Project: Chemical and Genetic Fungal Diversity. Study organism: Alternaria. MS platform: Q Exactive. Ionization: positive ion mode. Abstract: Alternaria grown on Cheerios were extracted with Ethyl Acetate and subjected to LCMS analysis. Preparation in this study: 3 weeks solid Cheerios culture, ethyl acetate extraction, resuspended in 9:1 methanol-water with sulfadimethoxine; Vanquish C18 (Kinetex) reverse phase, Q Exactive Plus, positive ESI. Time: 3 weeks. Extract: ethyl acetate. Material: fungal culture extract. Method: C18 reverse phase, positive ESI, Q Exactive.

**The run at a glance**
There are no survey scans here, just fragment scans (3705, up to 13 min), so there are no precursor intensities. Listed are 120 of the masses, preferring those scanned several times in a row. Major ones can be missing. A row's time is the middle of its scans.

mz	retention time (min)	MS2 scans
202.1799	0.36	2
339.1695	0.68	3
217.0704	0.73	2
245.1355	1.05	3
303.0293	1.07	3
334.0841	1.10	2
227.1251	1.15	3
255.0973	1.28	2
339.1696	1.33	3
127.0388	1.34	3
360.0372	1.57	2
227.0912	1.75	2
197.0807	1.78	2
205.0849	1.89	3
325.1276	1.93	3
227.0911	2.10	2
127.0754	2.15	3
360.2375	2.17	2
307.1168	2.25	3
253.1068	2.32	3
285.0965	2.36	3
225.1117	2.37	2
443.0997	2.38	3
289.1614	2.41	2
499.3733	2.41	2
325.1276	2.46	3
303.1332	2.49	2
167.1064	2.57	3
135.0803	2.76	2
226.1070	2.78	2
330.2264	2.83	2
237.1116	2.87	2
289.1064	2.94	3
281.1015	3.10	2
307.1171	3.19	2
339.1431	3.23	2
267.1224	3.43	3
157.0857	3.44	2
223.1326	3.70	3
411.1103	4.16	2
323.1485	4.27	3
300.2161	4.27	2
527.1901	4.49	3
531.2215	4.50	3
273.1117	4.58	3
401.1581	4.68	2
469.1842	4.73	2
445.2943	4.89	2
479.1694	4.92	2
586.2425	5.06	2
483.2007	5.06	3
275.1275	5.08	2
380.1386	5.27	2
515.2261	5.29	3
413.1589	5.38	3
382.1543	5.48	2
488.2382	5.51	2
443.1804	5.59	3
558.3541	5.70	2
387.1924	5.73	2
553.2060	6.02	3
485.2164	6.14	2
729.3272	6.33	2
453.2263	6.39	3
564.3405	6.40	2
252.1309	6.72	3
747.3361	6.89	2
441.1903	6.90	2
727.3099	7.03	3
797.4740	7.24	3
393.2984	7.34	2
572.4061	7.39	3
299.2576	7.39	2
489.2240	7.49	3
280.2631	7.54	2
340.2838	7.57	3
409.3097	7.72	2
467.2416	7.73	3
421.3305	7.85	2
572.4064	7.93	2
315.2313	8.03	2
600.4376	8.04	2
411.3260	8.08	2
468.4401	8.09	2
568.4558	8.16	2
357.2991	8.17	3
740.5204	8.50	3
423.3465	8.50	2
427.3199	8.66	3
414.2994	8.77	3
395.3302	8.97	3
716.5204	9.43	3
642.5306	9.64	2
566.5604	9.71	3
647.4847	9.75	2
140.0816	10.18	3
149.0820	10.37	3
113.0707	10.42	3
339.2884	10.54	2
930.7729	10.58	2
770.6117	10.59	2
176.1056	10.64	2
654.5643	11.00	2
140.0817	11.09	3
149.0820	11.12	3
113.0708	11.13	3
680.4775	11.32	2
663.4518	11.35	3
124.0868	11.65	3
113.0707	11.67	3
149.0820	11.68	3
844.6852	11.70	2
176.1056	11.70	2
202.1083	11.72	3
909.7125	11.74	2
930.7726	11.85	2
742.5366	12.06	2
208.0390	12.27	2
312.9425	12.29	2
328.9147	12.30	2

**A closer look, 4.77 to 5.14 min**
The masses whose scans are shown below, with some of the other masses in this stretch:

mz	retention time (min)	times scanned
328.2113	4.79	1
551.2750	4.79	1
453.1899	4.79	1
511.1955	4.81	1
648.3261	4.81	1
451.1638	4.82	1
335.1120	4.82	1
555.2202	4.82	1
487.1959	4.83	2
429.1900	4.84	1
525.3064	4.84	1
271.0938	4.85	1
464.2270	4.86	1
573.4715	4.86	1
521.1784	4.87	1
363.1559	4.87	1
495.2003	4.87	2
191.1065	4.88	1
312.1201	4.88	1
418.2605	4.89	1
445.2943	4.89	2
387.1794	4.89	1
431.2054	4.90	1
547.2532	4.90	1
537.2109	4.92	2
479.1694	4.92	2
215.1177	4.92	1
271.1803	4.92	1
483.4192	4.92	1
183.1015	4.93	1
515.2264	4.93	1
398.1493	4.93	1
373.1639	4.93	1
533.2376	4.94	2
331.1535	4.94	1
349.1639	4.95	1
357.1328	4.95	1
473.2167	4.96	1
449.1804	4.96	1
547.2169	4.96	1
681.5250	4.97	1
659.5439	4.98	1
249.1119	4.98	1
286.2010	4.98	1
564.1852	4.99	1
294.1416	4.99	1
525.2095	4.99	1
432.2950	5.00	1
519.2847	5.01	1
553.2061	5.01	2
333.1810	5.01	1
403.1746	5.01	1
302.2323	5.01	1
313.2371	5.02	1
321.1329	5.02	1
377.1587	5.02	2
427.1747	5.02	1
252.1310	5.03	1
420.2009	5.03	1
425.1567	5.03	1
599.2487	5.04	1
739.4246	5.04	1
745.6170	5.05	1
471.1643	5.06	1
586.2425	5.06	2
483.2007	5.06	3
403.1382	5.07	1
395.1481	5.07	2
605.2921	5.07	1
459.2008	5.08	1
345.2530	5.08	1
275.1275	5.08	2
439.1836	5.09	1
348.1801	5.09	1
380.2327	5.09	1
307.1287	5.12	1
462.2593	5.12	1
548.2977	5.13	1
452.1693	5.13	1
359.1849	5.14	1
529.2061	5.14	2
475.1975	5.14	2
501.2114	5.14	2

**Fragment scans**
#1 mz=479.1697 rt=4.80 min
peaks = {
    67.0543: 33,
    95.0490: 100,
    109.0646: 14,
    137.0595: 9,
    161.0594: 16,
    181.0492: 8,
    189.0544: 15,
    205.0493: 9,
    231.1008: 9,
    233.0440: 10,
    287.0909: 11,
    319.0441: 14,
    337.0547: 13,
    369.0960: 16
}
Best ion formula, uncertain: C27H27O8+. Estimated probability 0.60.

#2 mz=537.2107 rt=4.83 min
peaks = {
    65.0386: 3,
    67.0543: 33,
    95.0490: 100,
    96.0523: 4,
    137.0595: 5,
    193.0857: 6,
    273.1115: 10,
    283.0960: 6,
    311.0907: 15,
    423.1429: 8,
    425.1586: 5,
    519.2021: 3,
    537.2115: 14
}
Fragment formulas: 311.0907 C18H15O5+, 95.0490 C6H7O+, 67.0543 C5H7+. The ion is C30H33O9+. Estimated probability 0.98.

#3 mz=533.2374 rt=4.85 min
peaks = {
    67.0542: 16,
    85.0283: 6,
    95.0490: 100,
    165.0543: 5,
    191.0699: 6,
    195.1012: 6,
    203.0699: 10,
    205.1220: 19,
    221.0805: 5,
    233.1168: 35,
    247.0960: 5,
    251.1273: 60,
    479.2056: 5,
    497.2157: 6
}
The ion is C28H37O10+. Estimated probability 1.00.

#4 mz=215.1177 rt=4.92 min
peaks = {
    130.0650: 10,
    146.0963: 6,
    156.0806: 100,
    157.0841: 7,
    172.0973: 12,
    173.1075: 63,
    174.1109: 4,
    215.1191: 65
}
Assigned product ions: 173.1075 C11H13N2+, 156.0806 C11H10N+. The ion is C13H15N2O+. Estimated probability 1.00.

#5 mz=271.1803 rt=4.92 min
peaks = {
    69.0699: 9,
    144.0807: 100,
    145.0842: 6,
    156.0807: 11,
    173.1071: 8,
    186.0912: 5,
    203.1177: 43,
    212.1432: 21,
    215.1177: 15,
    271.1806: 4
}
Fragments: 215.1177 C13H15N2O+, 212.1432 C15H18N+, 203.1177 C12H15N2O+, 156.0807 C11H10N+, 144.0807 C10H10N+, 69.0699 C5H9+. Likely formula C17H22N2O ([M+H]+, ion C17H23N2O+). Estimated probability 0.99. Likely class: Indoles and derivatives.
Candidates for C17H22N2O [M+H]+, with the chance of each:
- 0.17 N-[2-[2-(3-methylbut-2-enyl)-1H-indol-3-yl]ethyl]acetamide, CC(=O)NCCc1c(CC=C(C)C)[nH]c2ccccc12
- 0.05 Brocaeloid C, C=CC(C)(C)c1[nH]c2ccccc2c1CCNC(C)=O
- 0.78 not listed

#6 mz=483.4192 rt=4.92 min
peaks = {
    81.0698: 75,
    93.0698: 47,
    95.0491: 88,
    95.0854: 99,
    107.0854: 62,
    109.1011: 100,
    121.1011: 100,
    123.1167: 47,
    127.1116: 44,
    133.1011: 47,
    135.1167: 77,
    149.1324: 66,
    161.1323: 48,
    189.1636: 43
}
Peaks explained: 121.1011 C9H13+, 109.1011 C8H13+. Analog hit: Protopanaxadiol | CC(C)=CCCC(C)(O)C1CCC2(C)C1C(O)CC1C3(C)CCC(O)C(C)(C)C3CCC12C | [M+H-2H2O]+ | delta +58.0419 | +C3H6O. (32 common, 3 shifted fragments) Ion formula C33H55O2+. Treat the relationship as a lead only.

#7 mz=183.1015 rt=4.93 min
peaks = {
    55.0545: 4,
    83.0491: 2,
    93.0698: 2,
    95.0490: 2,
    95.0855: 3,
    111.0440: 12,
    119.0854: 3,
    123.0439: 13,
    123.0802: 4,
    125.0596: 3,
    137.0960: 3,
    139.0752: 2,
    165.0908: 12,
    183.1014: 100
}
Peaks explained: 165.0908 C10H13O2+, 125.0596 C7H9O2+, 123.0802 C8H11O+, 123.0439 C7H7O2+, 111.0440 C6H7O2+, 55.0545 C4H7+. Likely formula C10H14O3 ([M+H]+, ion C10H15O3+). Estimated probability 0.96.

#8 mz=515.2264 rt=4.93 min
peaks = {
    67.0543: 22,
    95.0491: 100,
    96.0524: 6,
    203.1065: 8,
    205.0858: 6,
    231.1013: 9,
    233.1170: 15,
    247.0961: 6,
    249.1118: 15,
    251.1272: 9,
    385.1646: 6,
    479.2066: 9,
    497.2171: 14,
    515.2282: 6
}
Assigned ions: 249.1118 C14H17O4+, 233.1170 C14H17O3+, 95.0491 C6H7O+, 67.0543 C5H7+. The ion is C28H35O9+. Estimated probability 1.00.

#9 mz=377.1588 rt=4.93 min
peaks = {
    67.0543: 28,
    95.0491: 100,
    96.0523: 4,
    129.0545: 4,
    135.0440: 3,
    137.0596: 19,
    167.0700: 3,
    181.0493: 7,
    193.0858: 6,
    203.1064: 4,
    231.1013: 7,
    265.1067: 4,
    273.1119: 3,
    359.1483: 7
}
The ion is C20H25O7+. Estimated probability 1.00.

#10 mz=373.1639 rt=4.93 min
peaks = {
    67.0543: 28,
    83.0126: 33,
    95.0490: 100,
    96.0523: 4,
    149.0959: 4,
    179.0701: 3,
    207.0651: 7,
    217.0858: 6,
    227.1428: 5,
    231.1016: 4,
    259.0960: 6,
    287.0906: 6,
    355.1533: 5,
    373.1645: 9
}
Fragments: 95.0490 C6H7O+, 83.0126 C4H3O2+, 67.0543 C5H7+. The ion is C21H25O6+. Estimated probability 1.00.

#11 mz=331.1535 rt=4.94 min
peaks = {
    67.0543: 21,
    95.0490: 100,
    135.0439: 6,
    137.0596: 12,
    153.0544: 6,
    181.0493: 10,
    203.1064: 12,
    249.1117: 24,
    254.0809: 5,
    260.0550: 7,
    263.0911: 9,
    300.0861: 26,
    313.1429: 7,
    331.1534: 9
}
The ion is C19H23O5+. Estimated probability 1.00.

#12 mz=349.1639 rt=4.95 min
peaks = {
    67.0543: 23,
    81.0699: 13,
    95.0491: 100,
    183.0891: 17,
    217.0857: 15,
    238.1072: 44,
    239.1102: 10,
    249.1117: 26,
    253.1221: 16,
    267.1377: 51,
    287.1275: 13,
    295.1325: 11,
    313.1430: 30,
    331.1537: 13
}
Mass differences fit H2O to 331.1537, 2 H2O to 313.1430, 3 H2O to 295.1325. Likely formula C19H24O6 ([M+H]+, ion C19H25O6+). Estimated probability 0.86.

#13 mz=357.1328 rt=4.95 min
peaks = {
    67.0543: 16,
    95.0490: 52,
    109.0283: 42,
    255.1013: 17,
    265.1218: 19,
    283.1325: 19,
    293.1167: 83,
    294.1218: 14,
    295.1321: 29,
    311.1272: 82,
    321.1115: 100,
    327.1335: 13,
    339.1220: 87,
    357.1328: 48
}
Assigned ions: 339.1220 C20H19O5+, 321.1115 C20H17O4+, 293.1167 C19H17O3+. The ion is C20H21O6+. Estimated probability 1.00.

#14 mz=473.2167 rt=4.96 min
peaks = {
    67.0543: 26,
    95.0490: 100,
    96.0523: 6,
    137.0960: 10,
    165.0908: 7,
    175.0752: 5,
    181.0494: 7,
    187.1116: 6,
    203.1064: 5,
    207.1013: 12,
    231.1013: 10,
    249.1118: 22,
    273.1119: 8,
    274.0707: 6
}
Fragment formulas: 249.1118 C14H17O4+, 231.1013 C14H15O3+, 207.1013 C12H15O3+, 137.0960 C9H13O+, 95.0490 C6H7O+, 67.0543 C5H7+. Best ion formula, uncertain: C26H33O8+. Estimated probability 0.78.

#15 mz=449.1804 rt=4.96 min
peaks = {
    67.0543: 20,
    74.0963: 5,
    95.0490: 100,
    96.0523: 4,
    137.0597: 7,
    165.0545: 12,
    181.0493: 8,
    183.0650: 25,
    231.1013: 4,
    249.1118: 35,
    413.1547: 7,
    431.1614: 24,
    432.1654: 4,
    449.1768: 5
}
Small ions: 137.0597 C8H9O2+, 95.0490 C6H7O+, 67.0543 C5H7+. Ranked ion formulas (unconfirmed): C23H29O9+, score 0.49. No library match.

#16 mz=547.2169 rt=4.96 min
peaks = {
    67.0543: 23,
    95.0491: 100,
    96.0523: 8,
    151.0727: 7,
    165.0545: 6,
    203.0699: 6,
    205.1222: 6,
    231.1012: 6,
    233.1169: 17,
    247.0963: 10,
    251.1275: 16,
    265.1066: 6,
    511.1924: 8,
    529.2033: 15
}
The ion is C28H35O11+. Estimated probability 0.98.

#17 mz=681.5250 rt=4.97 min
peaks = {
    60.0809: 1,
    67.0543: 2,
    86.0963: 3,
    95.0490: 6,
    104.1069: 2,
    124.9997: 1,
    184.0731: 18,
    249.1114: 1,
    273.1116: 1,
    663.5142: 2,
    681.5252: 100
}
Small ions: 104.1069 C5H14NO+, 95.0490 C6H7O+, 86.0963 C5H12N+, 67.0543 C5H7+. No confident formula. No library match.

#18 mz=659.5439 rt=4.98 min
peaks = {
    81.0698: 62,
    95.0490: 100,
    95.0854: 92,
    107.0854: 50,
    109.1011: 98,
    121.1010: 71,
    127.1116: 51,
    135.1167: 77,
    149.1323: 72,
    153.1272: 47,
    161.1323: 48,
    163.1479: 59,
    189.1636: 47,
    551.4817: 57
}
Small ions: 149.1323 C11H17+, 135.1167 C10H15+, 109.1011 C8H13+, 95.0854 C7H11+, 95.0490 C6H7O+. Ranked ion formulas (unconfirmed): C38H75O8+, score 0.85. If right, neutral C38H74O8, [M+H]+. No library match.

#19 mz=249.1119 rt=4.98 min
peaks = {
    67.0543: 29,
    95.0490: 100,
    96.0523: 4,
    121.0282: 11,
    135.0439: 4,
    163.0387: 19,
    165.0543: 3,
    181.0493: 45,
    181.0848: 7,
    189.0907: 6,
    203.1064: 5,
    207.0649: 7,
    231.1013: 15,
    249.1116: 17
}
Assigned product ions: 181.0493 C9H9O4+, 95.0490 C6H7O+. The ion is C14H17O4+. Estimated probability 1.00.

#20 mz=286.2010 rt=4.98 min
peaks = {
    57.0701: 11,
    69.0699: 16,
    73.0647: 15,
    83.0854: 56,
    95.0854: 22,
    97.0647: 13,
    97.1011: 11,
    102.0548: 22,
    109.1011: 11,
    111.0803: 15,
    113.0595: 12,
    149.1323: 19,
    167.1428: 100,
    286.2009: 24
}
The ion is C15H28NO4+. Estimated probability 0.99.

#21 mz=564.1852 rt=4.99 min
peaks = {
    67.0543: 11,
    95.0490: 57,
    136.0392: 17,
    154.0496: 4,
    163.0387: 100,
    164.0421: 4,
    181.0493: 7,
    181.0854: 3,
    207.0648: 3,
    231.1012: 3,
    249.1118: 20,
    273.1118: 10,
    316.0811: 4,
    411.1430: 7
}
Likely formula C30H29NO10 ([M+H]+, ion C30H30NO10+). Estimated probability 0.79.

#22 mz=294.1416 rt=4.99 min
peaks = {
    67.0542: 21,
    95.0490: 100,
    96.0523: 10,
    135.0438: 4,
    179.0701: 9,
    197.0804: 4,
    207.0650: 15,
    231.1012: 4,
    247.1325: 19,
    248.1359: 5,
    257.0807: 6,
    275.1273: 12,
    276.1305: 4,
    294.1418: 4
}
Small ions: 95.0490 C6H7O+, 67.0542 C5H7+. Ranked ion formulas (unconfirmed): C12H21N3NaO4+, score 0.14. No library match.

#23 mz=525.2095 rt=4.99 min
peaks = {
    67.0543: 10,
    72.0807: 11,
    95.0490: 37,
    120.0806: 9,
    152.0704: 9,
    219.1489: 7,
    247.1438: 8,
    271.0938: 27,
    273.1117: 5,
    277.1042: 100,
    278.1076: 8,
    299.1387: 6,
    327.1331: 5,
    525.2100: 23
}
Small ions: 152.0704 C8H10NO2+, 120.0806 C8H10N+, 95.0490 C6H7O+, 72.0807 C4H10N+, 67.0543 C5H7+. No confident formula. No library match.

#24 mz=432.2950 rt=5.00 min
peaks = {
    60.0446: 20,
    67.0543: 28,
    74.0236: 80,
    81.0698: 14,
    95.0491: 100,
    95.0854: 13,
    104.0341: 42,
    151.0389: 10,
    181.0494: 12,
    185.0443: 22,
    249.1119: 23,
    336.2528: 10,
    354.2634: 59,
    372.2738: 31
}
Mass differences fit C2H4O2 to 372.2738. Likely formula C22H41NO7 ([M+H]+, ion C22H42NO7+). Estimated probability 0.88.
Candidates for C22H41NO7 [M+H]+, with the chance of each:
- 0.21 Sphingofungin C, CCCCCCC(O)CCCCCCC=CC(OC(C)=O)C(O)C(O)C(N)C(=O)O
- 0.04 4-acetyloxy-2-amino-3,5,14-trihydroxyicos-6-enoic acid, CCCCCCC(O)CCCCCCC=CC(O)C(OC(C)=O)C(O)C(N)C(=O)O
- 0.75 not listed

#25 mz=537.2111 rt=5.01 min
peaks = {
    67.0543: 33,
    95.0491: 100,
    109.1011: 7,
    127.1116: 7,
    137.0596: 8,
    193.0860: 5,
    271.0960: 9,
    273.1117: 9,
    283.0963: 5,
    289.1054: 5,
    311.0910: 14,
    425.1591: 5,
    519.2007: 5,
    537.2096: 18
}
The ion is C30H33O9+. Estimated probability 0.98.

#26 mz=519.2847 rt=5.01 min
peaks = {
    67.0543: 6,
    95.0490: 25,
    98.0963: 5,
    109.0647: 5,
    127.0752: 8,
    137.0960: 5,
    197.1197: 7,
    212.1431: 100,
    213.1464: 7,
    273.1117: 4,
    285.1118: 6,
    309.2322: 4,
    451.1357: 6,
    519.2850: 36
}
Small ions: 127.0752 C7H11O2+, 95.0490 C6H7O+, 67.0543 C5H7+. Ranked ion formulas (unconfirmed): C31H39N2O5+, score 0.51. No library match.

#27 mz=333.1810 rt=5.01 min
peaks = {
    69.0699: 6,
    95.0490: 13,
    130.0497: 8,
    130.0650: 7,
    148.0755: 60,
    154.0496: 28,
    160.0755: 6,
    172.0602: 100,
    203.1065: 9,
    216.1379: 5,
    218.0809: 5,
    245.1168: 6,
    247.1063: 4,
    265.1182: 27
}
Mass differences fit C5H8 to 265.1182. Small ions: 172.0602 C7H10NO4+, 154.0496 C7H8NO3+, 130.0650 C9H8N+, 130.0497 C5H8NO3+, 95.0490 C6H7O+. Ranked ion formulas (unconfirmed): C18H25N2O4+, score 0.27. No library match.

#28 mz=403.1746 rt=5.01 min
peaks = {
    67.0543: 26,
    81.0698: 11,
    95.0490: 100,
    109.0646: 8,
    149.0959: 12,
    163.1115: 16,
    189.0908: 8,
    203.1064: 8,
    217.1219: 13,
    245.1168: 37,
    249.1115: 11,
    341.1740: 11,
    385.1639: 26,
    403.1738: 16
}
Assigned product ions: 245.1168 C15H17O3+, 95.0490 C6H7O+, 67.0543 C5H7+. The ion is C22H27O7+. Estimated probability 1.00.

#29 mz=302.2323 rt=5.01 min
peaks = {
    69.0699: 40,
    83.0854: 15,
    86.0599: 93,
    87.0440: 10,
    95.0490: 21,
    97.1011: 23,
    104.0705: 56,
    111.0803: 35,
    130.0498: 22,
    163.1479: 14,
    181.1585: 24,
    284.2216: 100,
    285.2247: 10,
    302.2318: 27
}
Assigned product ions: 284.2216 C16H30NO3+, 86.0599 C4H8NO+. Likely formula C16H31NO4 ([M+H]+, ion C16H32NO4+). Estimated probability 0.97. Likely class: Carboxylic acids and derivatives.

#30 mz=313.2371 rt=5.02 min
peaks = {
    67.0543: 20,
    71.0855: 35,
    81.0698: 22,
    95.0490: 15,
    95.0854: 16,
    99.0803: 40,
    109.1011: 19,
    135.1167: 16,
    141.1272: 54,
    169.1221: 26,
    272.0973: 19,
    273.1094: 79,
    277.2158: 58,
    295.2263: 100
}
The ion is C18H33O4+. Estimated probability 1.00.

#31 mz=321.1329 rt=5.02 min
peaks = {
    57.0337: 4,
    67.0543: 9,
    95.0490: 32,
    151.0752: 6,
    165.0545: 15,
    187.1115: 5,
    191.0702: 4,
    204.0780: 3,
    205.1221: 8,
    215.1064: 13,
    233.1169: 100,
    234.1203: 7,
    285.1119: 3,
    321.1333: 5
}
Assigned product ions: 233.1169 C14H17O3+, 215.1064 C14H15O2+, 165.0545 C9H9O3+, 95.0490 C6H7O+. Likely formula C17H20O6 ([M+H]+, ion C17H21O6+). Estimated probability 0.95.

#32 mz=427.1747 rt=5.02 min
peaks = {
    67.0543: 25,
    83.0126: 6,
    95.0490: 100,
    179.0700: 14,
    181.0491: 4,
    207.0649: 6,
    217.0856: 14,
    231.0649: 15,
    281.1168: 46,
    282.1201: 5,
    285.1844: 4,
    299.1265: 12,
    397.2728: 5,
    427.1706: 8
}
Likely formula C24H26O7 ([M+H]+, ion C24H27O7+). Estimated probability 0.83.

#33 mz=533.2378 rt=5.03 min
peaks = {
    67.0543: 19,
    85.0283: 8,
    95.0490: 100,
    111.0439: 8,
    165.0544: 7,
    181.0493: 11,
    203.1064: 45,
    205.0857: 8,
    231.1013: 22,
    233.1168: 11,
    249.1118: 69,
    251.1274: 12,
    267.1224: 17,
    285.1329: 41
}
The ion is C28H37O10+. Estimated probability 1.00.

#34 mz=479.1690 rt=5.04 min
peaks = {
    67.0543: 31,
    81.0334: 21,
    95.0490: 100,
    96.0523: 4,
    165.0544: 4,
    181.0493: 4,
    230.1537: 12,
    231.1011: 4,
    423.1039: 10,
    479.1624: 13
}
Small ions: 95.0490 C6H7O+, 81.0334 C5H5O+, 67.0543 C5H7+. No confident formula. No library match.

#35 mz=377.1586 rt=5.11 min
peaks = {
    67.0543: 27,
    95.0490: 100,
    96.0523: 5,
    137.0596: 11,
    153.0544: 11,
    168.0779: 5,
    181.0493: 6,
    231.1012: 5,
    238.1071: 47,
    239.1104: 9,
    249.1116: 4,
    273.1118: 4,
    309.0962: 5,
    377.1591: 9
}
Likely formula C20H24O7 ([M+H]+, ion C20H25O7+). Estimated probability 0.82.

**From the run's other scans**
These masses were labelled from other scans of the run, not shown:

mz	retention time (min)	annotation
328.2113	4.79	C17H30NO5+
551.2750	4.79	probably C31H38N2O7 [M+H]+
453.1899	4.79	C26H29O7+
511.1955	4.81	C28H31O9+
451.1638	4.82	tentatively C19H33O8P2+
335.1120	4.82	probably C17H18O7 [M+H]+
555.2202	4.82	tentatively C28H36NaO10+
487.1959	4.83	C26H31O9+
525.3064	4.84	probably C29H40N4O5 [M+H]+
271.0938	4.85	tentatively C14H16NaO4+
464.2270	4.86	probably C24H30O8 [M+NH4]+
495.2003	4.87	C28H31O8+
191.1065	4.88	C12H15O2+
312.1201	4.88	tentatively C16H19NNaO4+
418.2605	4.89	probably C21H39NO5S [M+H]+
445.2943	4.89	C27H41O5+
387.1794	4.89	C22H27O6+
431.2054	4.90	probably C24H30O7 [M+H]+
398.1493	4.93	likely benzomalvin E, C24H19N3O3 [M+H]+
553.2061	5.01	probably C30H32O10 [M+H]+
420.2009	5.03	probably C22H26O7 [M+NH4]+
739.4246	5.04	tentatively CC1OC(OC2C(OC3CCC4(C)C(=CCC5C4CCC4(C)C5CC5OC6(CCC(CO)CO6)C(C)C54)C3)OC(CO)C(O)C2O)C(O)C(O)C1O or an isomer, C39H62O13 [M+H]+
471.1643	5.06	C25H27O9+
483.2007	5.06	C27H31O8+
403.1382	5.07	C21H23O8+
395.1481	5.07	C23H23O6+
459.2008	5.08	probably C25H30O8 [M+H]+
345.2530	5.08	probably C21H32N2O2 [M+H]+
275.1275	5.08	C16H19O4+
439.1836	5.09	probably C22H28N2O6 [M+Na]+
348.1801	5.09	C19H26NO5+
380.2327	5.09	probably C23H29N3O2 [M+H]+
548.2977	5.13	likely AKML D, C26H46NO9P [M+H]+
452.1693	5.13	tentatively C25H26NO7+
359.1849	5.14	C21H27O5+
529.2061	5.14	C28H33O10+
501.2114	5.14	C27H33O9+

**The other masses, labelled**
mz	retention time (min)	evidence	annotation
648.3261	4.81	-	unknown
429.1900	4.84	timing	probably [M+H-H2O]+ of the molecule that gives 464.2270 (C24H30O8)
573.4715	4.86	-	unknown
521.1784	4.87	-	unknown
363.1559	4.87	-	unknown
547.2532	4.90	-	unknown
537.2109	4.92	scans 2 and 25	C30H33O9+
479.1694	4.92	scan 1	tentatively C27H27O8+
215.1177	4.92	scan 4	C13H15N2O+
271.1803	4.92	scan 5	probably C17H22N2O [M+H]+
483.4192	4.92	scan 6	C33H55O2+
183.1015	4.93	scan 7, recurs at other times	probably C10H14O3 [M+H]+ (perhaps background, or a peak's tail)
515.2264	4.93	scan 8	C28H35O9+
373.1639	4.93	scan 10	C21H25O6+
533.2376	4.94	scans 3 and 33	C28H37O10+
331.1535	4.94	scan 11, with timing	probably [M+H-H2O]+ of the molecule that gives 349.1639 (C19H24O6)
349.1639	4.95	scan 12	probably C19H24O6 [M+H]+
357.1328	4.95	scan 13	C20H21O6+
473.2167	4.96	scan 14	tentatively C26H33O8+
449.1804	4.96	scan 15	unknown
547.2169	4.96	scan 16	C28H35O11+
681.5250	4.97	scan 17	unknown
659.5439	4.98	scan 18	unknown
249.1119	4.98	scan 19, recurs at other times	C14H17O4+ (perhaps background, or a peak's tail)
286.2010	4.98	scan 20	C15H28NO4+
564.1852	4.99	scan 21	probably C30H29NO10 [M+H]+
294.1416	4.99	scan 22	unknown
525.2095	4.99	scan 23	unknown
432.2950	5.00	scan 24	probably C22H41NO7 [M+H]+
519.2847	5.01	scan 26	unknown
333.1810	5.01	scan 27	unknown
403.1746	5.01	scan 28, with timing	probably [M+H]+ of the molecule that gives 420.2009 (C22H26O7)
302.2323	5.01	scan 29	probably C16H31NO4 [M+H]+
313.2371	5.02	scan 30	C18H33O4+
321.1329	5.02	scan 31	probably C17H20O6 [M+H]+
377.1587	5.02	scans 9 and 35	probably C20H24O7 [M+H]+
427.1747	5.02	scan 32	probably C24H26O7 [M+H]+
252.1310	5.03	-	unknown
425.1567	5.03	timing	probably [M+Na]+ of the molecule that gives 420.2009 (C22H26O7)
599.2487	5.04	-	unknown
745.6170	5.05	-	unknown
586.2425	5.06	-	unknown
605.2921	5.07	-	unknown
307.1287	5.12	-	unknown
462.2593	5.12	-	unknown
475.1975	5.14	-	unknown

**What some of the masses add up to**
- At 4.86 min, 2 masses probably come from one molecule, C24H30O8: 464.2270 [M+NH4]+ and 429.1900 [M+H-H2O]+.
- At 4.95 min, 2 masses probably come from one molecule, C19H24O6: 349.1639 [M+H]+ and 331.1535 [M+H-H2O]+.
- At 5.03 min, 3 masses probably come from one molecule, C22H26O7: 420.2009 [M+NH4]+, 403.1746 [M+H]+ and 425.1567 [M+Na]+.